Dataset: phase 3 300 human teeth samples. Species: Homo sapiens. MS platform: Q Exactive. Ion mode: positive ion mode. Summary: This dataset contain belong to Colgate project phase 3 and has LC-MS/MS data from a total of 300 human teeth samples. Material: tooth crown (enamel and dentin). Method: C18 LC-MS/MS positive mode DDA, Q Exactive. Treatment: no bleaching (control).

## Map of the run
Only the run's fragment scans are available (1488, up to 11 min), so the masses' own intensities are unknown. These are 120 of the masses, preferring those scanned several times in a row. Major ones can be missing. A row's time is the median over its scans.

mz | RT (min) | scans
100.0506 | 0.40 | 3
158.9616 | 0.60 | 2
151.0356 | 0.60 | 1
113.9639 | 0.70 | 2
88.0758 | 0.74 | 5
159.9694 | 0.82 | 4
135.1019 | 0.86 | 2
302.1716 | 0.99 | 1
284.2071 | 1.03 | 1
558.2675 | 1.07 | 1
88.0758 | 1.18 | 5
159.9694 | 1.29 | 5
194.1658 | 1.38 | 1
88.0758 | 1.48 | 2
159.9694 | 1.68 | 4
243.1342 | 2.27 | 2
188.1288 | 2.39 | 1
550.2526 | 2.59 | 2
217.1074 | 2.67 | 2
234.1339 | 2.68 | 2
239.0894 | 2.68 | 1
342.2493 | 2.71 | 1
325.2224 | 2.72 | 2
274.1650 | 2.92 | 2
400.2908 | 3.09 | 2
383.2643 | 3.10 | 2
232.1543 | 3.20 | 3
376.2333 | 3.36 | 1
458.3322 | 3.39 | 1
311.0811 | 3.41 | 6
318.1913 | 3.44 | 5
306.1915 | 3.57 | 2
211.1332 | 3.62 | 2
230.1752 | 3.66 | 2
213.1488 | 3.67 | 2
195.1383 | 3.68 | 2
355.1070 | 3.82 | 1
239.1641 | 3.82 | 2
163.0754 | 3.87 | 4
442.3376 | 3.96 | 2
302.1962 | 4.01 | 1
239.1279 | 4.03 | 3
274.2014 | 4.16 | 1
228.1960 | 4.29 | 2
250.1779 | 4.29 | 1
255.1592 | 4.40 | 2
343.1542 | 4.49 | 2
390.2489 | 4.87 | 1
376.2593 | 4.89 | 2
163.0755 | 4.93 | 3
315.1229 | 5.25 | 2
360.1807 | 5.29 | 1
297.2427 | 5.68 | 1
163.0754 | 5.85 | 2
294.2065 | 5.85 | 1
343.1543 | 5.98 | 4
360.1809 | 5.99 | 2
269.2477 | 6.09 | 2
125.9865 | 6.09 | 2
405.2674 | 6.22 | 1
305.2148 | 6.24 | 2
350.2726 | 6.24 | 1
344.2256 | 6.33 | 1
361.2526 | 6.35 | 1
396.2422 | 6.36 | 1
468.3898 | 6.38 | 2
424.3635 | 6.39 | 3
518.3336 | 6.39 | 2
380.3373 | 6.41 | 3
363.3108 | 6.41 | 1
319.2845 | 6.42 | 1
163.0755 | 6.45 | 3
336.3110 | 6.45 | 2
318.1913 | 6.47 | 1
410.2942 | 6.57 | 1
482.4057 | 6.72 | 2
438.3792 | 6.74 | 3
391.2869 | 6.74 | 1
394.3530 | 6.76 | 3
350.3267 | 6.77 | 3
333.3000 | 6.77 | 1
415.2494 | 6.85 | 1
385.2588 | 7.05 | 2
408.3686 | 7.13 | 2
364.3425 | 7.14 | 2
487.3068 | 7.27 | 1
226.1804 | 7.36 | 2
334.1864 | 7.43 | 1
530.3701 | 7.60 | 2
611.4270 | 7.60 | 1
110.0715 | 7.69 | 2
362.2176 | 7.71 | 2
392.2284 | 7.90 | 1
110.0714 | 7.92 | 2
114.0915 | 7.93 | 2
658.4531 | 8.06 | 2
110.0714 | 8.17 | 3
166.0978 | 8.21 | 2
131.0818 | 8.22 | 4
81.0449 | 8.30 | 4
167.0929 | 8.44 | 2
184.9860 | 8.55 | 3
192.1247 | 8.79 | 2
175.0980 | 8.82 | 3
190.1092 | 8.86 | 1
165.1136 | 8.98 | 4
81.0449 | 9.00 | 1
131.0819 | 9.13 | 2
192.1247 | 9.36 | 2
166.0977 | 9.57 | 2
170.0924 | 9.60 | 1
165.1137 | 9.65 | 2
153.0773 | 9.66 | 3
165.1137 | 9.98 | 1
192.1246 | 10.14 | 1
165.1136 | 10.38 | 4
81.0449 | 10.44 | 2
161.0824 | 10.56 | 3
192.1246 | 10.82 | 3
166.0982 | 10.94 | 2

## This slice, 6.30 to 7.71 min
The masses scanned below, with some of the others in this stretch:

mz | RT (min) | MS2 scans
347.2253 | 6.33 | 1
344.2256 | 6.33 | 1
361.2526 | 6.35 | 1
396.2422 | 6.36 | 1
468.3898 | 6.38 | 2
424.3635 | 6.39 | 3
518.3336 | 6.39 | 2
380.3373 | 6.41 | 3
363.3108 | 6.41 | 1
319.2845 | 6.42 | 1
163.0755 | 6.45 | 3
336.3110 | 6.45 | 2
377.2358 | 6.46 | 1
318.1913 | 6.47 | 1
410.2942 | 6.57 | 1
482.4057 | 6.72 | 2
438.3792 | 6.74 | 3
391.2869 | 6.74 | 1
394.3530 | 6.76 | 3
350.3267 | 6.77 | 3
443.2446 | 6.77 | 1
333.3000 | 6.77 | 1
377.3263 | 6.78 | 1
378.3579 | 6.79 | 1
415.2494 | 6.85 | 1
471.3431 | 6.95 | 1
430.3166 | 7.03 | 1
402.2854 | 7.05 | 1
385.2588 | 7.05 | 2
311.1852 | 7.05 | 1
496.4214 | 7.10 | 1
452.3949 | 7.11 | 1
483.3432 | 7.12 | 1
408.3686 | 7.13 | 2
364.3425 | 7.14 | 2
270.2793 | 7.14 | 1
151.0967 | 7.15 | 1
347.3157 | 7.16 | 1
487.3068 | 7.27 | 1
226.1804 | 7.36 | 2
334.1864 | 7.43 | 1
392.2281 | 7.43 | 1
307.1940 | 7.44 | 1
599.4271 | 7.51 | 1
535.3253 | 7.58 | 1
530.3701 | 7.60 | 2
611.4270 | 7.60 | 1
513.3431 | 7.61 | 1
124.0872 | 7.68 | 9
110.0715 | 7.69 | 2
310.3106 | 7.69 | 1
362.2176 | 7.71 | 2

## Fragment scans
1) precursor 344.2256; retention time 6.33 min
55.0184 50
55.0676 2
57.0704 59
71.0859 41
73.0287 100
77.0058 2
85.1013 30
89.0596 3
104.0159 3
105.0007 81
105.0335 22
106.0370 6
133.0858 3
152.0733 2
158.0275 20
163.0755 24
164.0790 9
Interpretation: Ion C18H34NO3S+, likely [M+H]+ of C18H33NO3S; structure open. (p = 0.72).
Candidates for C18H33NO3S [M+H]+, with the chance of each: CCCCCCCCCCCCOC(=O)CCS(=O)CCC#N (in silico) (0.15) | other (0.85)
Assigned peaks: m/z 55.0184 C3H3O+ | m/z 57.0704 C4H9+ | m/z 71.0859 C5H11+ | m/z 73.0287 C3H5O2+ | m/z 85.1013 C6H13+ | m/z 105.0007 C3H5O2S+ | m/z 105.0335 C7H5O+ | m/z 158.0275 C6H8NO2S+ | m/z 163.0755 C10H11O2+

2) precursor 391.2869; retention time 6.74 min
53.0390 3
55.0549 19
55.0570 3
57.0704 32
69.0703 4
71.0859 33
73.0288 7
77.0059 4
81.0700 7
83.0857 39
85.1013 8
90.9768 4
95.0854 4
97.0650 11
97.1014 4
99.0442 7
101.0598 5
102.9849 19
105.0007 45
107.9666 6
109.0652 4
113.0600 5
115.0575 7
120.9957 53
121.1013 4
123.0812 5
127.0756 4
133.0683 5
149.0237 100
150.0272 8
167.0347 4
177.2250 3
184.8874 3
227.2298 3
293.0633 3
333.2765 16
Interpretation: By mass alone: 123.0812 C8H11O+, 113.0600 C6H9O2+, 101.0598 C5H9O2+, 99.0442 C5H7O2+, 97.0650 C6H9O+, 85.1013 C6H13+, 83.0857 C6H11+, 81.0700 C6H9+, 73.0288 C3H5O2+, 71.0859 C5H11+, 57.0704 C4H9+. No confident formula. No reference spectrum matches.

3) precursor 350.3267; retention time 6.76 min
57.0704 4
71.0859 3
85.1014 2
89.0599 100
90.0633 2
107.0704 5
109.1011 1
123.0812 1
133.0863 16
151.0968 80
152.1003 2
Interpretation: Tentatively 2-[2-(2-tridecoxyethoxy)ethoxy]ethanol, CCCCCCCCCCCCCOCCOCCOCCO or a related isomer (C19H40O4, [M+NH4]+). (p = 0.50). Likely class: Organooxygen compounds.
Assigned peaks: m/z 57.0704 C4H9+ | m/z 107.0704 C4H11O3+ | m/z 151.0968 C6H15O4+

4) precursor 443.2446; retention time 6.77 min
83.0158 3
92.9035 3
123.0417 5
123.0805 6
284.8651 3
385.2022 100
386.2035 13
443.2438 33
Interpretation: By mass alone: 123.0805 C8H11O+. Formula candidates: C27H31N4O2+ 0.14. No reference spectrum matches.

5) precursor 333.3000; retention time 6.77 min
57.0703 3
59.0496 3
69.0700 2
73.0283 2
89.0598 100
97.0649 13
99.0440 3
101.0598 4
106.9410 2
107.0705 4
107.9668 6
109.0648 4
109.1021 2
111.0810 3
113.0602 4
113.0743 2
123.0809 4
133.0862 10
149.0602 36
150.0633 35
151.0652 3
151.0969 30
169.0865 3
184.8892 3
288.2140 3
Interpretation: Comes out with scan 3, and together they fit one molecule, C19H40O4, as [M+NH4]+ there and [M+H]+ here. Tentatively 2-[2-(2-tridecoxyethoxy)ethoxy]ethanol, CCCCCCCCCCCCCOCCOCCOCCO or a related isomer (C19H40O4, [M+H]+). (p = 0.66). Likely class: Organooxygen compounds.
Assigned peaks: m/z 97.0649 C6H9O+ | m/z 101.0598 C5H9O2+ | m/z 113.0602 C6H9O2+ | m/z 151.0969 C6H15O4+

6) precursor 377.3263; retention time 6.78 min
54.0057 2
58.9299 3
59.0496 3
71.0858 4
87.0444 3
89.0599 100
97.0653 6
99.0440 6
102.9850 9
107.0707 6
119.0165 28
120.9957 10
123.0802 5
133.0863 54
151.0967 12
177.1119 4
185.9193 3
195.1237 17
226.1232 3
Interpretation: Tentatively 2-[2-[2-(2-tridecoxyethoxy)ethoxy]ethoxy]ethanol, CCCCCCCCCCCCCOCCOCCOCCOCCO or a related isomer (C21H44O5, [M+H]+). (p = 0.51). Likely class: Organooxygen compounds.
Candidates for C21H44O5 [M+H]+, with the chance of each: 2-[2-[2-(2-tridecoxyethoxy)ethoxy]ethoxy]ethanol, CCCCCCCCCCCCCOCCOCCOCCOCCO (0.42) | other (0.58)
Assigned peaks: m/z 97.0653 C6H9O+ | m/z 99.0440 C5H7O2+ | m/z 107.0707 C4H11O3+ | m/z 123.0802 C8H11O+ | m/z 151.0967 C6H15O4+ | m/z 195.1237 C8H19O5+

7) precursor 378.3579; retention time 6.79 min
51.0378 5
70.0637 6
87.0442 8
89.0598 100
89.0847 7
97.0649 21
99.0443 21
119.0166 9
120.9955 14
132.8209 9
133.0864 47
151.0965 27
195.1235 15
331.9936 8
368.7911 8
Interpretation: Tentatively 2-[2-(2-pentadecoxyethoxy)ethoxy]ethanol, CCCCCCCCCCCCCCCOCCOCCOCCO or a related isomer (C21H44O4, [M+NH4]+). (p = 0.59). Likely class: Organooxygen compounds. A better scan would help confirm this.
Assigned peaks: m/z 87.0442 C4H7O2+ | m/z 97.0649 C6H9O+ | m/z 99.0443 C5H7O2+ | m/z 151.0965 C6H15O4+

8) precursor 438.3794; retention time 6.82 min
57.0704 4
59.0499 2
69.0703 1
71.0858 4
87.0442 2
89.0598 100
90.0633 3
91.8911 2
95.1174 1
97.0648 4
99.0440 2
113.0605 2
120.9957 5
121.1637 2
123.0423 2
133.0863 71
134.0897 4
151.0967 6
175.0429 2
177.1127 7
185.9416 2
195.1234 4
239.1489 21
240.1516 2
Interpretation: Ion C23H52NO6+, likely [M+NH4]+ of C23H48O6; structure open. (p = 0.89). Likely class: Organooxygen compounds.
Candidates for C23H48O6 [M+NH4]+, with the chance of each: 2-[2-[2-[2-(2-tridecoxyethoxy)ethoxy]ethoxy]ethoxy]ethanol, CCCCCCCCCCCCCOCCOCCOCCOCCOCCO (0.13) | CCCCCCCCCCCC(C)OCCOCCOCCOCCOCCO (in silico) (0.08) | CCCCCCCC(CCCCC)OCCOCCOCCOCCOCCO (0.03) | other (0.76)
Assigned peaks: m/z 57.0704 C4H9+ | m/z 71.0858 C5H11+ | m/z 151.0967 C6H15O4+ | m/z 195.1234 C8H19O5+ | m/z 239.1489 C10H23O6+

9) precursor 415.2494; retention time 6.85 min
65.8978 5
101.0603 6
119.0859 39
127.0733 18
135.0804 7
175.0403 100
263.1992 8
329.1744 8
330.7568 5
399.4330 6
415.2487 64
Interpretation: Tentative composition C20H40NaO5S+. (p = 0.68).
Assigned peaks: m/z 101.0603 C5H9O2+ | m/z 119.0859 C9H11+ | m/z 127.0733 C5H12NaO2+ | m/z 135.0804 C9H11O+ | m/z 263.1992 C15H28NaO2+ | m/z 415.2487 C20H40NaO5S+ (precursor)

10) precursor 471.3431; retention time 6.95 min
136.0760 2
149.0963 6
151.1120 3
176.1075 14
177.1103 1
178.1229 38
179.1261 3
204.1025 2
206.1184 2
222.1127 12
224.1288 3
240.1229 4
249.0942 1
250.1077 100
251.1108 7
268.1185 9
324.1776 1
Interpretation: Tentative composition C25H47N2O6+. Another ion of the same compound would help confirm this. (p = 0.68).
Assigned peaks: m/z 149.0963 C10H13O+ | m/z 176.1075 C11H14NO+ | m/z 178.1229 C11H16NO+ | m/z 222.1127 C12H16NO3+ | m/z 240.1229 C12H18NO4+ | m/z 250.1077 C13H16NO4+

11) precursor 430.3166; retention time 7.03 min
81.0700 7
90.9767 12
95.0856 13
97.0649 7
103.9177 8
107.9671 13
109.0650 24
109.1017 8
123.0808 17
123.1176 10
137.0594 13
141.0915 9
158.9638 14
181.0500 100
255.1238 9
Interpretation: By mass alone: 141.0915 C8H13O2+, 123.1176 C9H15+, 123.0808 C8H11O+, 109.1017 C8H13+, 109.0650 C7H9O+, 97.0649 C6H9O+, 95.0856 C7H11+, 81.0700 C6H9+. No confident formula. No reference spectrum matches.

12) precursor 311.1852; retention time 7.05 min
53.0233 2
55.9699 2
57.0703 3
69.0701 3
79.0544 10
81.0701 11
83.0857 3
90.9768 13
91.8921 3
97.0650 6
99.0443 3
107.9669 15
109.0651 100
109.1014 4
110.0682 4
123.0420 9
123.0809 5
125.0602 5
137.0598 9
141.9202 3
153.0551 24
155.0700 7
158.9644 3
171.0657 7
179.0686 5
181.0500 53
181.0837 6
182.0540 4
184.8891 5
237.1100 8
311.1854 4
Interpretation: Ion C17H27O5+, likely [M+H]+ of C17H26O5; structure open. (p = 0.89).
Candidates for C17H26O5 [M+H]+, with the chance of each: CC(C)COC(=O)C1=C(C(=O)OCC(C)C)C2(C)CCC1O2 (0.11) | dibutyl 3-oxatricyclo[3.2.1.02,4]octane-6,7-dicarboxylate, CCCCOC(=O)C1C2CC(C3OC23)C1C(=O)OCCCC (0.05) | other (0.84)
Assigned peaks: m/z 79.0544 C6H7+ | m/z 81.0701 C6H9+ | m/z 97.0650 C6H9O+ | m/z 109.0651 C7H9O+ | m/z 109.1014 C8H13+ | m/z 123.0809 C8H11O+ | m/z 125.0602 C7H9O2+ | m/z 137.0598 C8H9O2+ | m/z 153.0551 C8H9O3+ | m/z 155.0700 C8H11O3+ | m/z 171.0657 C8H11O4+ | m/z 181.0500 C9H9O4+ | m/z 311.1854 C17H27O5+ (precursor)

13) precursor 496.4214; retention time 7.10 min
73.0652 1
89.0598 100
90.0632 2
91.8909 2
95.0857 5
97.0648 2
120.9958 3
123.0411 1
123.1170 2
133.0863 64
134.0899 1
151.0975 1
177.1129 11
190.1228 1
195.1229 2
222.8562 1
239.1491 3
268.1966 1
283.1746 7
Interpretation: Ion C26H58NO7+, likely [M+NH4]+ of C26H54O7; structure open. (p = 0.90). Likely class: Organooxygen compounds.
Assigned peaks: m/z 95.0857 C7H11+

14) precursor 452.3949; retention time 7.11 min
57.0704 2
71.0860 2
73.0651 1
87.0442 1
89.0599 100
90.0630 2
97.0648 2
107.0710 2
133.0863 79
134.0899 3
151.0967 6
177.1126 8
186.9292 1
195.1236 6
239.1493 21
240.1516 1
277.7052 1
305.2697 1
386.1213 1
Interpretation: Likely CCCCCCCCCCCCCCOCCOCCOCCOCCOCCO or a close isomer (C24H50O6, [M+NH4]+). (p = 0.74). Likely class: Organooxygen compounds.
Assigned peaks: m/z 151.0967 C6H15O4+ | m/z 195.1236 C8H19O5+ | m/z 239.1493 C10H23O6+

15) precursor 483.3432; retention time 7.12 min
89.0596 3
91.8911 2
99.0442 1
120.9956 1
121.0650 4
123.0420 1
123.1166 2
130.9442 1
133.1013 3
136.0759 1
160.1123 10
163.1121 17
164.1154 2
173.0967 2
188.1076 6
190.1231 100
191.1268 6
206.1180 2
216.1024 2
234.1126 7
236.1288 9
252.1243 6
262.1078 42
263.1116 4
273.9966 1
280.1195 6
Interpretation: Tentative composition C26H47N2O6+. Another ion of the same compound would help confirm this. (p = 0.76).
Assigned peaks: m/z 160.1123 C11H14N+ | m/z 163.1121 C11H15O+ | m/z 188.1076 C12H14NO+ | m/z 190.1231 C12H16NO+ | m/z 234.1126 C13H16NO3+ | m/z 236.1288 C13H18NO3+ | m/z 252.1243 C13H18NO4+ | m/z 262.1078 C14H16NO4+

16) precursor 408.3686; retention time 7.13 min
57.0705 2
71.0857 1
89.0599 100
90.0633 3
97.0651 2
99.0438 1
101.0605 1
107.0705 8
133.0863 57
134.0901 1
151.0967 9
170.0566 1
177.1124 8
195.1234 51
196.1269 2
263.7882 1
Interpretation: Tentatively 2-[2-[2-(2-tetradecoxyethoxy)ethoxy]ethoxy]ethanol, CCCCCCCCCCCCCCOCCOCCOCCOCCO or a related isomer (C22H46O5, [M+NH4]+). (p = 0.65). Likely class: Organooxygen compounds.
Assigned peaks: m/z 107.0705 C4H11O3+ | m/z 151.0967 C6H15O4+ | m/z 195.1234 C8H19O5+

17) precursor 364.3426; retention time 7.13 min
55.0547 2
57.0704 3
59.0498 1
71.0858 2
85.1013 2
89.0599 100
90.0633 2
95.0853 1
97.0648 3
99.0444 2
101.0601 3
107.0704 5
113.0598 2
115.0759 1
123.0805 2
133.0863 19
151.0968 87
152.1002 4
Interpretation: Tentatively 2-[2-(2-tetradecoxyethoxy)ethoxy]ethanol, CCCCCCCCCCCCCCOCCOCCOCCO or a related isomer (C20H42O4, [M+NH4]+). (p = 0.59). Likely class: Organooxygen compounds.
Assigned peaks: m/z 107.0704 C4H11O3+ | m/z 151.0968 C6H15O4+

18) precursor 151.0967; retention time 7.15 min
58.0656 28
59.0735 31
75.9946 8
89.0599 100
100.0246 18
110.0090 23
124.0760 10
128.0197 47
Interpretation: [M+H]+ of C6H14O4, probably Triethylene glycol, OCCOCCOCCO.

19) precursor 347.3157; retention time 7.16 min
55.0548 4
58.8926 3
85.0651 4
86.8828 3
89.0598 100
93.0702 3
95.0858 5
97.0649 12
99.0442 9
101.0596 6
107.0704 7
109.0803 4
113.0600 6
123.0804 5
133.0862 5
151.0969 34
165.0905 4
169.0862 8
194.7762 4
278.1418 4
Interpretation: Elutes with scan 17, and together they fit one molecule, C20H42O4, as [M+NH4]+ there and [M+H]+ here. Tentatively 2-[2-(2-tetradecoxyethoxy)ethoxy]ethanol, CCCCCCCCCCCCCCOCCOCCOCCO or a related isomer (C20H42O4, [M+H]+). (p = 0.55). Likely class: Organooxygen compounds.
Assigned peaks: m/z 95.0858 C7H11+ | m/z 97.0649 C6H9O+ | m/z 99.0442 C5H7O2+ | m/z 101.0596 C5H9O2+ | m/z 107.0704 C4H11O3+ | m/z 113.0600 C6H9O2+ | m/z 123.0804 C8H11O+ | m/z 151.0969 C6H15O4+

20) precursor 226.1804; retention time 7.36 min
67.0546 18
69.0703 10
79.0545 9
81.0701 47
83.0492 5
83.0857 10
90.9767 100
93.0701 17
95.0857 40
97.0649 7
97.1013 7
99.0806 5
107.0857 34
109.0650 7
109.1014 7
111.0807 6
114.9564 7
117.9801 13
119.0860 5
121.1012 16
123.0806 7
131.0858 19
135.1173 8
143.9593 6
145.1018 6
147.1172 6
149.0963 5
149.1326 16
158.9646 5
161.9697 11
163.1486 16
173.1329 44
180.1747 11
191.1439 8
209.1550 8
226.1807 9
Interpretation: Ion formula C13H24NO2+; adduct and structure open. A better scan would help confirm this. (p = 0.98).
Assigned peaks: m/z 67.0546 C5H7+ | m/z 69.0703 C5H9+ | m/z 79.0545 C6H7+ | m/z 81.0701 C6H9+ | m/z 83.0492 C5H7O+ | m/z 83.0857 C6H11+ | m/z 93.0701 C7H9+ | m/z 95.0857 C7H11+ | m/z 97.0649 C6H9O+ | m/z 97.1013 C7H13+ | m/z 99.0806 C6H11O+ | m/z 107.0857 C8H11+ | m/z 109.0650 C7H9O+ | m/z 109.1014 C8H13+ | m/z 111.0807 C7H11O+ | m/z 119.0860 C9H11+ | m/z 121.1012 C9H13+ | m/z 123.0806 C8H11O+ | m/z 131.0858 C10H11+ | m/z 135.1173 C10H15+ | m/z 145.1018 C11H13+ | m/z 147.1172 C11H15+ | m/z 149.0963 C10H13O+ | m/z 149.1326 C11H17+ | m/z 163.1486 C12H19+ | m/z 173.1329 C13H17+ | m/z 180.1747 C12H22N+ | m/z 191.1439 C13H19O+ | m/z 209.1550 C13H21O2+ | m/z 226.1807 C13H24NO2+ (precursor)

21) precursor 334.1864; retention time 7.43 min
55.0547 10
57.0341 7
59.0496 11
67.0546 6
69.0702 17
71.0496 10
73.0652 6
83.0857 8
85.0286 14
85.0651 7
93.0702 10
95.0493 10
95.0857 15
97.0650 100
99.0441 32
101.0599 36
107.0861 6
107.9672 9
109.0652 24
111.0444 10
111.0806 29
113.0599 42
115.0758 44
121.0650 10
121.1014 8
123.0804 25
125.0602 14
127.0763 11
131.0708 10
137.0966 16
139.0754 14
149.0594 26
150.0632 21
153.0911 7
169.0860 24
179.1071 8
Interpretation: Ion C15H28NO7+, likely [M+NH4]+ of C15H24O7; structure open. (p = 0.89).
Candidates for C15H24O7 [M+NH4]+, with the chance of each: CC1(C)OCC(C2OC(C)(C)OC2C2OC(C)(C)OC2=O)O1 (0.11) | other (0.89)
Assigned peaks: m/z 55.0547 C4H7+ | m/z 57.0341 C3H5O+ | m/z 59.0496 C3H7O+ | m/z 67.0546 C5H7+ | m/z 69.0702 C5H9+ | m/z 71.0496 C4H7O+ | m/z 73.0652 C4H9O+ | m/z 83.0857 C6H11+ | m/z 85.0286 C4H5O2+ | m/z 85.0651 C5H9O+ | m/z 93.0702 C7H9+ | m/z 95.0493 C6H7O+ | m/z 95.0857 C7H11+ | m/z 97.0650 C6H9O+ | m/z 99.0441 C5H7O2+ | m/z 101.0599 C5H9O2+ | m/z 107.0861 C8H11+ | m/z 109.0652 C7H9O+ | m/z 111.0444 C6H7O2+ | m/z 111.0806 C7H11O+ | m/z 113.0599 C6H9O2+ | m/z 115.0758 C6H11O2+ | m/z 121.0650 C8H9O+ | m/z 121.1014 C9H13+ | m/z 123.0804 C8H11O+ | m/z 125.0602 C7H9O2+ | m/z 127.0763 C7H11O2+ | m/z 131.0708 C6H11O3+ | m/z 137.0966 C9H13O+ | m/z 139.0754 C8H11O2+ | m/z 149.0594 C9H9O2+ | m/z 153.0911 C9H13O2+ | m/z 169.0860 C9H13O3+ | m/z 179.1071 C11H15O2+

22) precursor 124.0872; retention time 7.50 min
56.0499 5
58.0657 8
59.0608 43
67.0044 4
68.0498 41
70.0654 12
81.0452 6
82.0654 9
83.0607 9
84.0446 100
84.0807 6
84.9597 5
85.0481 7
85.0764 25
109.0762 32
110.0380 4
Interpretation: Ion formula C6H10N3+; adduct and structure open.

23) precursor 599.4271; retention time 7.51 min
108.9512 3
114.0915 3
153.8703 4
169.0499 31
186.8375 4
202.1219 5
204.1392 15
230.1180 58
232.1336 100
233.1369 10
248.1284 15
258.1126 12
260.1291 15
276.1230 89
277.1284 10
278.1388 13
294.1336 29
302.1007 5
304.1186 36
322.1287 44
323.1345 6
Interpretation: Tentative composition C32H59N2O8+. Another ion of the same compound would help confirm this. (p = 0.56).
Assigned peaks: m/z 169.0499 C8H9O4+ | m/z 204.1392 C13H18NO+ | m/z 230.1180 C14H16NO2+ | m/z 232.1336 C14H18NO2+ | m/z 248.1284 C14H18NO3+ | m/z 258.1126 C15H16NO3+ | m/z 260.1291 C15H18NO3+ | m/z 276.1230 C15H18NO4+ | m/z 278.1388 C15H20NO4+ | m/z 294.1336 C15H20NO5+ | m/z 304.1186 C16H18NO5+ | m/z 322.1287 C16H20NO6+

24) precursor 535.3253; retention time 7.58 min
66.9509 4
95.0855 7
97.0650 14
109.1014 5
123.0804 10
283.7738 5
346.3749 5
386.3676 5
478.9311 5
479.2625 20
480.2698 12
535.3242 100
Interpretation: Tentative composition C28H48NaO8+. A better scan would help confirm this. (p = 0.72).
Assigned peaks: m/z 95.0855 C7H11+ | m/z 97.0650 C6H9O+ | m/z 109.1014 C8H13+ | m/z 123.0804 C8H11O+ | m/z 479.2625 C24H40NaO8+ | m/z 480.2698 C24H41NaO8+• | m/z 535.3242 C28H48NaO8+ (precursor)

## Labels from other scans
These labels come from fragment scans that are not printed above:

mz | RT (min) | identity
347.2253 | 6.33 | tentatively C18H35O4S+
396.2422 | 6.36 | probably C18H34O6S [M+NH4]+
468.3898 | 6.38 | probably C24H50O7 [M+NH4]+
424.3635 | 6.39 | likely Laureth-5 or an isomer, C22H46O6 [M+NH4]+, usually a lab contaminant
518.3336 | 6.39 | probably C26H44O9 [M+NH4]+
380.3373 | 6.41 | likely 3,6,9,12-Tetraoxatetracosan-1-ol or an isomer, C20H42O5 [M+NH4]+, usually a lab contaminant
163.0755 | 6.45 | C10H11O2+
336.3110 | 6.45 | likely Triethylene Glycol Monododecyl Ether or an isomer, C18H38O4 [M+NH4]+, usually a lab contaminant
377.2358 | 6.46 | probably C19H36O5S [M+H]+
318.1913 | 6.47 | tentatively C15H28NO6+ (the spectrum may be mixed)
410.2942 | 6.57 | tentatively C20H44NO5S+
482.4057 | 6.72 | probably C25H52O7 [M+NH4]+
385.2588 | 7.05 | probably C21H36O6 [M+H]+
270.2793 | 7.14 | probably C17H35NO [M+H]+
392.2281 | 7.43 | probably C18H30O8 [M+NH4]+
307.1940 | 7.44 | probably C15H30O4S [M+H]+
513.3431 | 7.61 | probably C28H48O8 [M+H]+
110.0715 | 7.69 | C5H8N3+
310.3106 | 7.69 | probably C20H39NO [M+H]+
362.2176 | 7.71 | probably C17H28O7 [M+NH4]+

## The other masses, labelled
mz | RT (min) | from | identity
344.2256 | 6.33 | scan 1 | probably C18H33NO3S [M+H]+
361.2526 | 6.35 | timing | probably [M+NH4]+ of the molecule that gives 344.2256 (C18H33NO3S)
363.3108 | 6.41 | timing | probably [M+H]+ of the molecule that gives 380.3373 (likely 3,6,9,12-Tetraoxatetracosan-1-ol or an isomer), usually a lab contaminant
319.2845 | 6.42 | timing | probably [M+H]+ of the molecule that gives 336.3110 (likely Triethylene Glycol Monododecyl Ether or an isomer), usually a lab contaminant
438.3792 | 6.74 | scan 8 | probably C23H48O6 [M+NH4]+
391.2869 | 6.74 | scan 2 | unlabelled
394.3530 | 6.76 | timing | probably [M+NH4]+ of the molecule that gives 377.3263 (C21H44O5), usually a lab contaminant
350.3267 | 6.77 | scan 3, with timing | probably [M+NH4]+ of the molecule that gives 333.3000 (tentatively 2-[2-(2-tridecoxyethoxy)ethoxy]ethanol or an isomer), usually a lab contaminant
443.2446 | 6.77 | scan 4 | unlabelled
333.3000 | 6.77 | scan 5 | tentatively 2-[2-(2-tridecoxyethoxy)ethoxy]ethanol or an isomer, C19H40O4 [M+H]+, usually a lab contaminant
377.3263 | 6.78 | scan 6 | tentatively 2-[2-[2-(2-tridecoxyethoxy)ethoxy]ethoxy]ethanol or an isomer, C21H44O5 [M+H]+, usually a lab contaminant
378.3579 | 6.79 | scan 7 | tentatively 2-[2-(2-pentadecoxyethoxy)ethoxy]ethanol or an isomer, C21H44O4 [M+NH4]+, usually a lab contaminant
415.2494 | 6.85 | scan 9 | tentatively C20H40NaO5S+
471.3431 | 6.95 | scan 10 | tentatively C25H47N2O6+
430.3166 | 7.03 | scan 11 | unlabelled
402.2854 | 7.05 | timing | probably [M+NH4]+ of the molecule that gives 385.2588 (C21H36O6)
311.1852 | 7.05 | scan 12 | probably C17H26O5 [M+H]+
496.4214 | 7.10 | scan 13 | probably C26H54O7 [M+NH4]+
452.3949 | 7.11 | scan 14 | likely CCCCCCCCCCCCCCOCCOCCOCCOCCOCCO or an isomer, C24H50O6 [M+NH4]+, usually a lab contaminant
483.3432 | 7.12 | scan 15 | tentatively C26H47N2O6+
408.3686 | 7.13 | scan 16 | tentatively 2-[2-[2-(2-tetradecoxyethoxy)ethoxy]ethoxy]ethanol or an isomer, C22H46O5 [M+NH4]+, usually a lab contaminant
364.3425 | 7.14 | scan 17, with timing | probably [M+NH4]+ of the molecule that gives 347.3157 (tentatively 2-[2-(2-tetradecoxyethoxy)ethoxy]ethanol or an isomer), usually a lab contaminant
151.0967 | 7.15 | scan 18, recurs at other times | likely Triethylene glycol, C6H14O4 [M+H]+, usually a lab contaminant (perhaps background, or a peak's tail)
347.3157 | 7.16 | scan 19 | tentatively 2-[2-(2-tetradecoxyethoxy)ethoxy]ethanol or an isomer, C20H42O4 [M+H]+, usually a lab contaminant
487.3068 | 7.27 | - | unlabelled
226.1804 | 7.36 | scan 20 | probably C13H24NO2+
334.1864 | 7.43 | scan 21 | probably C15H24O7 [M+NH4]+
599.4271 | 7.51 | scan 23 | tentatively C32H59N2O8+
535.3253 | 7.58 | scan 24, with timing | probably [M+Na]+ of the molecule that gives 513.3431 (C28H48O8)
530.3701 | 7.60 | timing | probably [M+NH4]+ of the molecule that gives 513.3431 (C28H48O8)
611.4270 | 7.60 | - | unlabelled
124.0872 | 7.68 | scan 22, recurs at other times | probably C6H10N3+ (perhaps background, or a peak's tail)

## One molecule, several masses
- At 6.33 min, 2 masses probably come from one molecule, C18H33NO3S: 344.2256 [M+H]+ and 361.2526 [M+NH4]+.
- At 6.41 min, 2 masses probably come from one molecule, likely 3,6,9,12-Tetraoxatetracosan-1-ol or an isomer (C20H42O5), usually a lab contaminant: 380.3373 [M+NH4]+ and 363.3108 [M+H]+.
- At 6.45 min, 2 masses probably come from one molecule, likely Triethylene Glycol Monododecyl Ether or an isomer (C18H38O4), usually a lab contaminant: 336.3110 [M+NH4]+ and 319.2845 [M+H]+.
- At 6.77 min, 2 masses probably come from one molecule, tentatively 2-[2-(2-tridecoxyethoxy)ethoxy]ethanol or an isomer (C19H40O4), usually a lab contaminant: 333.3000 [M+H]+ and 350.3267 [M+NH4]+.
- At 6.78 min, 2 masses probably come from one molecule, tentatively 2-[2-[2-(2-tridecoxyethoxy)ethoxy]ethoxy]ethanol or an isomer (C21H44O5), usually a lab contaminant: 377.3263 [M+H]+ and 394.3530 [M+NH4]+.
- At 7.05 min, 2 masses probably come from one molecule, C21H36O6: 385.2588 [M+H]+ and 402.2854 [M+NH4]+.
- At 7.16 min, 2 masses probably come from one molecule, tentatively 2-[2-(2-tetradecoxyethoxy)ethoxy]ethanol or an isomer (C20H42O4), usually a lab contaminant: 347.3157 [M+H]+ and 364.3425 [M+NH4]+.
- At 7.61 min, 3 masses probably come from one molecule, C28H48O8: 513.3431 [M+H]+, 535.3253 [M+Na]+ and 530.3701 [M+NH4]+.